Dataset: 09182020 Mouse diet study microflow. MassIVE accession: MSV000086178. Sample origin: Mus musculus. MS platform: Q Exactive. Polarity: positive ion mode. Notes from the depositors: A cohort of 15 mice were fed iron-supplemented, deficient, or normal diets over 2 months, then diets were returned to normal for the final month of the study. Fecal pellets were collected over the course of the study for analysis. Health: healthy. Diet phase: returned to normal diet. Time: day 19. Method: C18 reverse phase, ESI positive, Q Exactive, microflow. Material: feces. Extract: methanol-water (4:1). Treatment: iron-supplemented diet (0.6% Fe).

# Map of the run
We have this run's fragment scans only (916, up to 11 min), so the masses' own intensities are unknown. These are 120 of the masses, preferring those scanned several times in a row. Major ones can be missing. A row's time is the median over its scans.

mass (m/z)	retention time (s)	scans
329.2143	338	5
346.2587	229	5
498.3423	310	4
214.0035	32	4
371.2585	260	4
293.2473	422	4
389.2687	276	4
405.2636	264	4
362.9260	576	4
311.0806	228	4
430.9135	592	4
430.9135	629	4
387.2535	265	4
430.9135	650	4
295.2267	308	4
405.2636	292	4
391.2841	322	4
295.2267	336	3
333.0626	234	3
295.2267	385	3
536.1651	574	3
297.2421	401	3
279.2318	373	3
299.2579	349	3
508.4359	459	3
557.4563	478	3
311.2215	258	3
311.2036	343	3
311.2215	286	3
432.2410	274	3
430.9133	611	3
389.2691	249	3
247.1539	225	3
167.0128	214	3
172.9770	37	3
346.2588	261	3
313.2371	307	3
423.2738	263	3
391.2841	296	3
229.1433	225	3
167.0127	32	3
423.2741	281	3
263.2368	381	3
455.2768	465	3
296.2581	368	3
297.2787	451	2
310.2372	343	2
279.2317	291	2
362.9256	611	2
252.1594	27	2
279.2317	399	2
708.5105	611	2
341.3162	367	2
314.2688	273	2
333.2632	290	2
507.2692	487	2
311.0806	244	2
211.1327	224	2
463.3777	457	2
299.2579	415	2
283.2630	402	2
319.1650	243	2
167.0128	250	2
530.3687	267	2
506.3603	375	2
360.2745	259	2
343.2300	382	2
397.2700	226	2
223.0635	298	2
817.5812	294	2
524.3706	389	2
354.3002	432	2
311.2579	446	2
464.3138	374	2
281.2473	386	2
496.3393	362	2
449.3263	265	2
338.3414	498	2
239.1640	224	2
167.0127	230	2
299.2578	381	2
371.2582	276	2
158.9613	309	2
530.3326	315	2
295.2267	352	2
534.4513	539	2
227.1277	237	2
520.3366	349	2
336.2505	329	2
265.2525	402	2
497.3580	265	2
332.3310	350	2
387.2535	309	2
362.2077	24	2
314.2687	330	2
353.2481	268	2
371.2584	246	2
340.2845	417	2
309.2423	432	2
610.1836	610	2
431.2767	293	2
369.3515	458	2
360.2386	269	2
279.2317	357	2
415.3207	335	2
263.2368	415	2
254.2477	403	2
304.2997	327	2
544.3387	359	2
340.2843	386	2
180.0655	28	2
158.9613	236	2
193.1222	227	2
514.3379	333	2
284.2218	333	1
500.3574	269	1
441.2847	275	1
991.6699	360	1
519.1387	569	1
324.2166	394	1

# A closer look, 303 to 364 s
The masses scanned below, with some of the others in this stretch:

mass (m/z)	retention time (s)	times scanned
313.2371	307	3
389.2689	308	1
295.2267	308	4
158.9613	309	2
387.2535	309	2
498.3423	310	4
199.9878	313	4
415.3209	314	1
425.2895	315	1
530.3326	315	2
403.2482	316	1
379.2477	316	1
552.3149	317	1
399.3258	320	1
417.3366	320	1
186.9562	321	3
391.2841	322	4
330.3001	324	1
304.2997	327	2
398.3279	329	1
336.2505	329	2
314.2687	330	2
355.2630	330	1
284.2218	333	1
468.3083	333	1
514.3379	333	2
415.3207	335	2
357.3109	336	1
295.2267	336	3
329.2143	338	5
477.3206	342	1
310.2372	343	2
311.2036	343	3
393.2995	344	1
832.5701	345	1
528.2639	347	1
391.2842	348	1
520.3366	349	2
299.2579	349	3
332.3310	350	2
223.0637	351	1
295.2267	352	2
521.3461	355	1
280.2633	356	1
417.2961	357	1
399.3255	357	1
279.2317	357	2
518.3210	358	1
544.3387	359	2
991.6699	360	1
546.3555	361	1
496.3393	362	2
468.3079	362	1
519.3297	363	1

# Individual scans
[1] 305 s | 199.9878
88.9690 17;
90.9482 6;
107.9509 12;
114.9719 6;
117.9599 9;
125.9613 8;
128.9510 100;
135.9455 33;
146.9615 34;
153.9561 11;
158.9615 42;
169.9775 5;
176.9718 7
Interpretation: Reads as inorganic or metal-containing ion. (p = 0.80)

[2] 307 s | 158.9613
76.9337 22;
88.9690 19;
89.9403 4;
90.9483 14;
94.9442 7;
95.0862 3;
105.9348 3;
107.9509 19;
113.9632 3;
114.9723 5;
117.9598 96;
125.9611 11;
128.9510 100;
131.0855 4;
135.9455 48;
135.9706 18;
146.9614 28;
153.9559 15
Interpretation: Reads as salt cluster ion. (p = 0.80)

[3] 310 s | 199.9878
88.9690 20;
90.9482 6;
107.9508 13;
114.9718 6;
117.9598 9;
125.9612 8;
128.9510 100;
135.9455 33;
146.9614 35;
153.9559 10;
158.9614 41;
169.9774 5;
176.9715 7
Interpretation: Reads as inorganic or metal-containing ion. (p = 0.80)

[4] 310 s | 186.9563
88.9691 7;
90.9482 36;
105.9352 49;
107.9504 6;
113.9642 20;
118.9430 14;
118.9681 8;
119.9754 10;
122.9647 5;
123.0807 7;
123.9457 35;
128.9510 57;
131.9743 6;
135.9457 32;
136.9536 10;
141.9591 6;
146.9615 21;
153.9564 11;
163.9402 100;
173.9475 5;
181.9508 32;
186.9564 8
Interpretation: Reads as inorganic or metal-containing ion. (p = 0.80)

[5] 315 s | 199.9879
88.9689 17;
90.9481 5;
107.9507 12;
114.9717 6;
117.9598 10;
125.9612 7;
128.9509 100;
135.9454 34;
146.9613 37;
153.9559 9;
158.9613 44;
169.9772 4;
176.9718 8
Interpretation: Reads as inorganic or metal-containing ion. (p = 0.80)

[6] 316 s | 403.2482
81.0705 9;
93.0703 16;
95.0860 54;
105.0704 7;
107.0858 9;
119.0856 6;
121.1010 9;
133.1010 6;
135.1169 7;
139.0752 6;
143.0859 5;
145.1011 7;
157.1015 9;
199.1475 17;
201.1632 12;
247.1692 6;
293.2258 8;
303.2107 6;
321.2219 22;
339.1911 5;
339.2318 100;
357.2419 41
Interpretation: Likely formula C24H34O5 ([M+H]+, ion C24H35O5+). (p = 0.70).
Peak assignments: 81.0705 C6H9+ | 93.0703 C7H9+ | 95.0860 C7H11+ | 105.0704 C8H9+ | 107.0858 C8H11+ | 119.0856 C9H11+ | 139.0752 C8H11O2+ | 143.0859 C11H11+ | 145.1011 C11H13+ | 157.1015 C12H13+ | 247.1692 C16H23O2+ | 303.2107 C23H27+ | 321.2219 C23H29O+ | 339.2318 C23H31O2+ (loss of CH2O2 + H2O)

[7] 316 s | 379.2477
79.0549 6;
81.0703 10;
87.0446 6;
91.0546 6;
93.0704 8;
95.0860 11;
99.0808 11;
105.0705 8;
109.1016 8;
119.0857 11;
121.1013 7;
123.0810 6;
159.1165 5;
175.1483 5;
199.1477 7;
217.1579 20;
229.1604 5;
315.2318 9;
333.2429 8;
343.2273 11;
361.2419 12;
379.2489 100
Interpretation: Ion formula C22H35O5+; adduct and structure open. (p = 1.00).
Peak assignments: 79.0549 C6H7+ | 81.0703 C6H9+ | 87.0446 C4H7O2+ | 91.0546 C7H7+ | 93.0704 C7H9+ | 95.0860 C7H11+ | 99.0808 C6H11O+ | 105.0705 C8H9+ | 109.1016 C8H13+ | 119.0857 C9H11+ | 123.0810 C8H11O+ | 159.1165 C12H15+ | 175.1483 C13H19+ | 199.1477 C15H19+ | 315.2318 C21H31O2+ (loss of CH2O2 + H2O) | 333.2429 C21H33O3+ (loss of CH2O2) | 343.2273 C22H31O3+ (loss of 2 H2O) | 379.2489 C22H35O5+ precursor
Candidates for C22H34O5 [M+H]+, with the chance of each: 10% O=C(O)CCCC(O)C(O)C=CC=CC=CC=CC1(O)CCCCCCC1 | 90% not listed

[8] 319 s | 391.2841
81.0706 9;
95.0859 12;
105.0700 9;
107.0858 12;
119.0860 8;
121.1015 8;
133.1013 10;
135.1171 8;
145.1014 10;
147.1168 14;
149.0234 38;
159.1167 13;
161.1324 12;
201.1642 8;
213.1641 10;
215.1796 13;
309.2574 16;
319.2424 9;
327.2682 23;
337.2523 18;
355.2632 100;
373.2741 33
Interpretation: Likely 12-Ketolithocholic acid, CC(CCC(=O)O)C1CCC2C3CCC4CC(O)CCC4(C)C3CC(=O)C12C or a close isomer (C24H38O4, [M+H]+). (p = 0.74). Class: Steroids and steroid derivatives.
Peak assignments: 81.0706 C6H9+ | 95.0859 C7H11+ | 105.0700 C8H9+ | 107.0858 C8H11+ | 119.0860 C9H11+ | 145.1014 C11H13+ | 147.1168 C11H15+ | 149.0234 C8H5O3+ | 159.1167 C12H15+ | 161.1324 C12H17+ | 201.1642 C15H21+ | 213.1641 C16H21+ | 215.1796 C16H23+ | 309.2574 C23H33+ | 319.2424 C24H31+ | 327.2682 C23H35O+ (loss of CH2O2 + H2O) | 337.2523 C24H33O+ (loss of 3 H2O) | 355.2632 C24H35O2+ (loss of 2 H2O) | 373.2741 C24H37O3+ (loss of H2O)
Candidates for C24H38O4 [M+H]+, with the chance of each: 28% 12-Ketolithocholic acid, CC(CCC(=O)O)C1CCC2C3CCC4CC(O)CCC4(C)C3CC(=O)C12C | 12% 3beta-Hydroxy-11-oxo-5beta-cholan-24-oic Acid, CC(CCC(=O)O)C1CCC2C3CCC4CC(O)CCC4(C)C3C(=O)CC12C | 6% 3alpha,7beta-Dihydroxy-5beta-chol-22-en-24-oic Acid, CC(C=CC(=O)O)C1CCC2C3C(O)CC4CC(O)CCC4(C)C3CCC12C | 5% 7beta-Hydroxy-12-oxo-5beta-cholan-24-oic Acid, CC(CCC(=O)O)C1CCC2C3C(O)CC4CCCCC4(C)C3CC(=O)C12C | 49% not listed

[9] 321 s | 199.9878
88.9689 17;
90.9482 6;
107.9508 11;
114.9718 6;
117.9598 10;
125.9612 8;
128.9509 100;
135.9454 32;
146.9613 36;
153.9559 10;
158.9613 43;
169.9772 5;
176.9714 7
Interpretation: Reads as inorganic or metal-containing ion. (p = 0.80)

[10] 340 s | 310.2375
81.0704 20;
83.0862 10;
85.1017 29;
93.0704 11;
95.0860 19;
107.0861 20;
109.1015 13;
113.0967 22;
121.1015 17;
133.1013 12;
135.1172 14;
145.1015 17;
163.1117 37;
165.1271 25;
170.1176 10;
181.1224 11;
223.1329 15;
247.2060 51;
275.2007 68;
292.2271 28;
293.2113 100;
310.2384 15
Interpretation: Ion formula C18H32NO3+; adduct and structure open. (p = 0.99).
Peak assignments: 81.0704 C6H9+ | 83.0862 C6H11+ | 85.1017 C6H13+ | 93.0704 C7H9+ | 95.0860 C7H11+ | 107.0861 C8H11+ | 109.1015 C8H13+ | 113.0967 C7H13O+ | 145.1015 C11H13+ | 163.1117 C11H15O+ | 165.1271 C11H17O+ | 170.1176 C9H16NO2+ | 181.1224 C11H17O2+ | 223.1329 C13H19O3+ (loss of C5H13N) | 247.2060 C17H27O+ (loss of CH5NO2) | 275.2007 C18H27O2+ (loss of H2O + NH3) | 292.2271 C18H30NO2+ (loss of H2O) | 293.2113 C18H29O3+ (loss of NH3) | 310.2384 C18H32NO3+ precursor

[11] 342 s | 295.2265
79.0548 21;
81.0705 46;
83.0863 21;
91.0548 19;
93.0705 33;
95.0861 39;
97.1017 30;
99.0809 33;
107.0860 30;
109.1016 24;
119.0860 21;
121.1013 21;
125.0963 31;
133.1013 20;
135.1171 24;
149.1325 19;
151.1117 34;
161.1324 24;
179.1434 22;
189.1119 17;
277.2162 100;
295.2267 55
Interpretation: Ion formula C18H31O3+; adduct and structure open. (p = 1.00).
Peak assignments: 79.0548 C6H7+ | 81.0705 C6H9+ | 83.0863 C6H11+ | 91.0548 C7H7+ | 93.0705 C7H9+ | 95.0861 C7H11+ | 97.1017 C7H13+ | 99.0809 C6H11O+ | 107.0860 C8H11+ | 109.1016 C8H13+ | 119.0860 C9H11+ | 125.0963 C8H13O+ | 149.1325 C11H17+ | 151.1117 C10H15O+ | 161.1324 C12H17+ | 179.1434 C12H19O+ | 277.2162 C18H29O2+ (loss of H2O) | 295.2267 C18H31O3+ precursor

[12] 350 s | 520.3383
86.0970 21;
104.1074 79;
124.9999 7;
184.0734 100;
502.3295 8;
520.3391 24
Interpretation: lysophosphatidylcholine; LPC 18:2; C26H50NO7P; [M+H]+.
Peak assignments: 86.0970 C5H12N+ | 104.1074 C5H14NO+ | 124.9999 C2H6O4P+ | 184.0734 C5H15NO4P+ | 502.3295 C26H49NO6P+ (loss of H2O) | 520.3391 C26H51NO7P+ precursor

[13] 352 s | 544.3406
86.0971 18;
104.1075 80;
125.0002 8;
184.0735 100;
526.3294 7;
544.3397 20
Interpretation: Level 3: LPC 20:4 | C28H50NO7P | [M+H]+.
Peak assignments: 86.0971 C5H12N+ | 104.1075 C5H14NO+ | 125.0002 C2H6O4P+ | 184.0735 C5H15NO4P+ | 526.3294 C28H49NO6P+ (loss of H2O) | 544.3397 C28H51NO7P+ precursor

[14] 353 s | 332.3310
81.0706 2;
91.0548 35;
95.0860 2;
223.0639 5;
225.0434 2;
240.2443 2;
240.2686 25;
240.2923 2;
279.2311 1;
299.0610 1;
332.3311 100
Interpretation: [M]+ of C23H42N: Benzyl-dimethyl-tetradecylammonium, CCCCCCCCCCCCCC[N+](C)(C)Cc1ccccc1, or an isomer much like it. (p = 0.94). Class: Benzene and substituted derivatives.
Peak assignments: 81.0706 C6H9+ | 91.0548 C7H7+ | 95.0860 C7H11+ | 240.2686 C16H34N+ (loss of C7H8) | 332.3311 C23H42N+ precursor

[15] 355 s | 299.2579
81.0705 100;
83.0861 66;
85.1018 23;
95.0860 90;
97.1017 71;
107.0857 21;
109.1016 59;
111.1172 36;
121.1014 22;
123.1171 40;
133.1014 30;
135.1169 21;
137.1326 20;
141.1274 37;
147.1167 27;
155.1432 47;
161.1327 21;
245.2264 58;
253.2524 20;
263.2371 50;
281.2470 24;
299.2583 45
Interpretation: Ion formula C18H35O3+; adduct and structure open. (p = 1.00).
Peak assignments: 81.0705 C6H9+ | 83.0861 C6H11+ | 85.1018 C6H13+ | 95.0860 C7H11+ | 97.1017 C7H13+ | 107.0857 C8H11+ | 109.1016 C8H13+ | 111.1172 C8H15+ | 123.1171 C9H15+ | 137.1326 C10H17+ | 141.1274 C9H17O+ | 147.1167 C11H15+ | 155.1432 C10H19O+ | 161.1327 C12H17+ | 245.2264 C18H29+ (loss of 3 H2O) | 253.2524 C17H33O+ (loss of CH2O2) | 263.2371 C18H31O+ (loss of 2 H2O) | 299.2583 C18H35O3+ precursor

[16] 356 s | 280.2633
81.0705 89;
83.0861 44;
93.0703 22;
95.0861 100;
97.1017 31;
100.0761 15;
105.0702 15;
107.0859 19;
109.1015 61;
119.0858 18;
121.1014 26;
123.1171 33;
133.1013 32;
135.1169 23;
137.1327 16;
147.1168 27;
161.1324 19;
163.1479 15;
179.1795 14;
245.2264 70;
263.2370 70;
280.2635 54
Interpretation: Ion formula C18H34NO+; adduct and structure open. (p = 0.99). Class: Fatty Acyls.
Peak assignments: 81.0705 C6H9+ | 83.0861 C6H11+ | 93.0703 C7H9+ | 95.0861 C7H11+ | 97.1017 C7H13+ | 100.0761 C5H10NO+ | 105.0702 C8H9+ | 107.0859 C8H11+ | 109.1015 C8H13+ | 119.0858 C9H11+ | 123.1171 C9H15+ | 137.1327 C10H17+ | 147.1168 C11H15+ | 163.1479 C12H19+ | 179.1795 C13H23+ | 245.2264 C18H29+ (loss of H2O + NH3) | 263.2370 C18H31O+ (loss of NH3) | 280.2635 C18H34NO+ precursor

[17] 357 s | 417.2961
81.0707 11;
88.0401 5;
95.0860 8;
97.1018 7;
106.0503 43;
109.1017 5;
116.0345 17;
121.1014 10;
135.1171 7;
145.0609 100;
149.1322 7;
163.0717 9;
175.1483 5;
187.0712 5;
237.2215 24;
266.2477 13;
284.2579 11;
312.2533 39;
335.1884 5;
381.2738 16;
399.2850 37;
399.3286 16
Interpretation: Likely formula C21H40N2O6 ([M+H]+, ion C21H41N2O6+). (p = 0.96). Class: Carboxylic acids and derivatives.
Peak assignments: 81.0707 C6H9+ | 88.0401 C3H6NO2+ | 95.0860 C7H11+ | 97.1018 C7H13+ | 106.0503 C3H8NO3+ | 109.1017 C8H13+ | 116.0345 C4H6NO3+ | 145.0609 C5H9N2O3+ | 149.1322 C11H17+ | 163.0717 C5H11N2O4+ | 175.1483 C13H19+ | 187.0712 C7H11N2O4+ | 237.2215 C16H29O+ | 266.2477 C17H32NO+ | 312.2533 C18H34NO3+ | 399.2850 C21H39N2O5+ (loss of H2O)
Candidates for C21H40N2O6 [M+H]+, with the chance of each: 15% CCCCCCCCCCCCCC(O)CC(=O)NCC(=O)NC(CO)C(=O)O (in silico) | 6% CC(C)CCCCCCCCCCC(O)CC(=O)NCC(=O)NC(CO)C(=O)O (in silico) | 79% not listed

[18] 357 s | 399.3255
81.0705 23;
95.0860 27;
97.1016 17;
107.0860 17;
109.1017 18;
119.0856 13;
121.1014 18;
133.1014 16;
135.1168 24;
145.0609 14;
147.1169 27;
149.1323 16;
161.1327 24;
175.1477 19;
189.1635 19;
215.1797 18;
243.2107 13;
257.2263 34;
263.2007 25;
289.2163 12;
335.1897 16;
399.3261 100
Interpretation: Ion formula C27H43O2+; adduct and structure open. (p = 1.00). Class: Steroids and steroid derivatives.
Peak assignments: 81.0705 C6H9+ | 95.0860 C7H11+ | 97.1016 C7H13+ | 107.0860 C8H11+ | 109.1017 C8H13+ | 119.0856 C9H11+ | 147.1169 C11H15+ | 149.1323 C11H17+ | 161.1327 C12H17+ | 175.1477 C13H19+ | 189.1635 C14H21+ | 215.1797 C16H23+ | 243.2107 C18H27+ | 257.2263 C19H29+ | 263.2007 C17H27O2+ | 289.2163 C19H29O2+ | 399.3261 C27H43O2+ precursor

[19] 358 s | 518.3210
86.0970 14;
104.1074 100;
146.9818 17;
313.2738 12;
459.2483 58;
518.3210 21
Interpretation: Lipid LPC 16:0 (C24H50NO7P, [M+Na]+), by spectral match. Branching and the place of the chain on the backbone are not determined.
Peak assignments: 86.0970 C5H12N+ | 104.1074 C5H14NO+ | 146.9818 C2H5NaO4P+ | 313.2738 C19H37O3+ | 459.2483 C21H41NaO7P+ (loss of C3H9N) | 518.3210 C24H50NNaO7P+ precursor

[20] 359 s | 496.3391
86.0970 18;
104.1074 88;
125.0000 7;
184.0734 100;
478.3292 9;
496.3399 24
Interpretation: Appears at about the same time as scan 19, and the two masses fit one molecule, C24H50NO7P, as [M+Na]+ there and [M+H]+ here. lysophosphatidylcholine; LPC 16:0; C24H50NO7P; [M+H]+.
Peak assignments: 86.0970 C5H12N+ | 104.1074 C5H14NO+ | 125.0000 C2H6O4P+ | 184.0734 C5H15NO4P+ | 478.3292 C24H49NO6P+ (loss of H2O) | 496.3399 C24H51NO7P+ precursor

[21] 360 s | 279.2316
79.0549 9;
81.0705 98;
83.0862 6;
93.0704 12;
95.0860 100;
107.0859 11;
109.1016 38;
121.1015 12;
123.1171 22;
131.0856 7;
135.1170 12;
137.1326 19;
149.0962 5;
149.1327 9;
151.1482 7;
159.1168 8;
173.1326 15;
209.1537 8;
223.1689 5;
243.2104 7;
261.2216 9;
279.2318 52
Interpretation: C18H30O2, seen as [M+H]+: FA 18:3.
Peak assignments: 79.0549 C6H7+ | 81.0705 C6H9+ | 83.0862 C6H11+ | 93.0704 C7H9+ | 95.0860 C7H11+ | 107.0859 C8H11+ | 109.1016 C8H13+ | 123.1171 C9H15+ | 131.0856 C10H11+ | 137.1326 C10H17+ | 149.0962 C10H13O+ | 149.1327 C11H17+ | 151.1482 C11H19+ | 209.1537 C13H21O2+ (loss of C5H10) | 223.1689 C14H23O2+ (loss of C4H8) | 243.2104 C18H27+ (loss of 2 H2O) | 261.2216 C18H29O+ (loss of H2O) | 279.2318 C18H31O2+ precursor

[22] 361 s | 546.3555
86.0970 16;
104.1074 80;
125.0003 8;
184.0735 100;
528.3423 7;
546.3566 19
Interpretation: Level 3: LPC 20:3 | C28H52NO7P | [M+H]+.
Peak assignments: 86.0970 C5H12N+ | 104.1074 C5H14NO+ | 125.0003 C2H6O4P+ | 184.0735 C5H15NO4P+ | 546.3566 C28H53NO7P+ precursor

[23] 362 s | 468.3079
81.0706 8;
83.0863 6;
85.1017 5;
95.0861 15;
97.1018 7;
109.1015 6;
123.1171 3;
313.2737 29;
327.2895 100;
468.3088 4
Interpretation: LPE 17:0, C22H46NO7P, [M+H]+; lysophosphatidylethanolamine by its class-specific fragments.
Peak assignments: 81.0706 C6H9+ | 83.0863 C6H11+ | 85.1017 C6H13+ | 95.0861 C7H11+ | 97.1018 C7H13+ | 109.1015 C8H13+ | 313.2737 C19H37O3+ | 327.2895 C20H39O3+ | 468.3088 C22H47NO7P+ precursor

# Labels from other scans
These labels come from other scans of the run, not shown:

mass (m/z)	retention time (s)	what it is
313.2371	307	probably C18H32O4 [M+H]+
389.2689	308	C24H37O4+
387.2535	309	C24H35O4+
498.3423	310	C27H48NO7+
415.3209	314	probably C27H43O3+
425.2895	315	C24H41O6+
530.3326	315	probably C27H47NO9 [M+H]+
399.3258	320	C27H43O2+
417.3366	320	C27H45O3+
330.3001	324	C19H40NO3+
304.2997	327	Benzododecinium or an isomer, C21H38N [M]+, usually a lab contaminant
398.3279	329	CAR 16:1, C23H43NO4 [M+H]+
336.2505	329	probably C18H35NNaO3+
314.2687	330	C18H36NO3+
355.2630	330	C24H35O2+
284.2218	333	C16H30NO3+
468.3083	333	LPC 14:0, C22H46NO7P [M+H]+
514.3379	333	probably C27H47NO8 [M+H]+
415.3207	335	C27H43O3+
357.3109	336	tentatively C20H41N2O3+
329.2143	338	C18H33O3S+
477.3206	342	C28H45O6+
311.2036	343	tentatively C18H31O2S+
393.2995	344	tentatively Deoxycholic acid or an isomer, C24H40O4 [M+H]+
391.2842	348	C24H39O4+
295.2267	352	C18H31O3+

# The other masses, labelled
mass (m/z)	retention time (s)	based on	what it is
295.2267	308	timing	probably [M+H-H2O]+ of the molecule that gives 313.2371 (C18H32O4)
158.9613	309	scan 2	probably a salt cluster ion
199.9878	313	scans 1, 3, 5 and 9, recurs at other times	probably an inorganic or metal-containing ion (perhaps background, or a peak's tail)
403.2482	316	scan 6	probably C24H34O5 [M+H]+
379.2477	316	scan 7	C22H35O5+
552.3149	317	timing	probably [M+Na]+ of the molecule that gives 530.3326 (C27H47NO9)
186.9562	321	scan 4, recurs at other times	probably an inorganic or metal-containing ion (perhaps background, or a peak's tail)
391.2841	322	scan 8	likely 12-Ketolithocholic acid or an isomer, C24H38O4 [M+H]+
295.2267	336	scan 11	C18H31O3+
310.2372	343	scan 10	C18H32NO3+
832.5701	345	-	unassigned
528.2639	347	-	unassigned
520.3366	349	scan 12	LPC 18:2, C26H50NO7P [M+H]+
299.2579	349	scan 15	C18H35O3+
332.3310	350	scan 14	Benzyl-dimethyl-tetradecylammonium or an isomer, C23H42N [M]+, usually a lab contaminant
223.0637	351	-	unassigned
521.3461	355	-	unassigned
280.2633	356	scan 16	C18H34NO+
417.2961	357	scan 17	probably C21H40N2O6 [M+H]+
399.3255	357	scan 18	C27H43O2+
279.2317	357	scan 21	putatively FA 18:3, C18H30O2 [M+H]+
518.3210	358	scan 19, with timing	probably [M+Na]+ of the molecule that gives 496.3393 (LPC 16:0)
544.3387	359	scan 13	LPC 20:4, C28H50NO7P [M+H]+
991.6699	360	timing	probably [2M+H]+ of the molecule that gives 496.3393 (LPC 16:0)
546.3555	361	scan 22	LPC 20:3, C28H52NO7P [M+H]+
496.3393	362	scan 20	LPC 16:0, C24H50NO7P [M+H]+
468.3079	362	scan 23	LPE 17:0, C22H46NO7P [M+H]+
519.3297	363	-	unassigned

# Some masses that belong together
- At 307 s, 2 masses probably come from one molecule, C18H32O4: 313.2371 [M+H]+ and 295.2267 [M+H-H2O]+.
- At 315 s, 2 masses probably come from one molecule, C27H47NO9: 530.3326 [M+H]+ and 552.3149 [M+Na]+.
- At 362 s, 3 masses probably come from one molecule, LPC 16:0 (C24H50NO7P): 496.3393 [M+H]+, 518.3210 [M+Na]+ and 991.6699 [2M+H]+.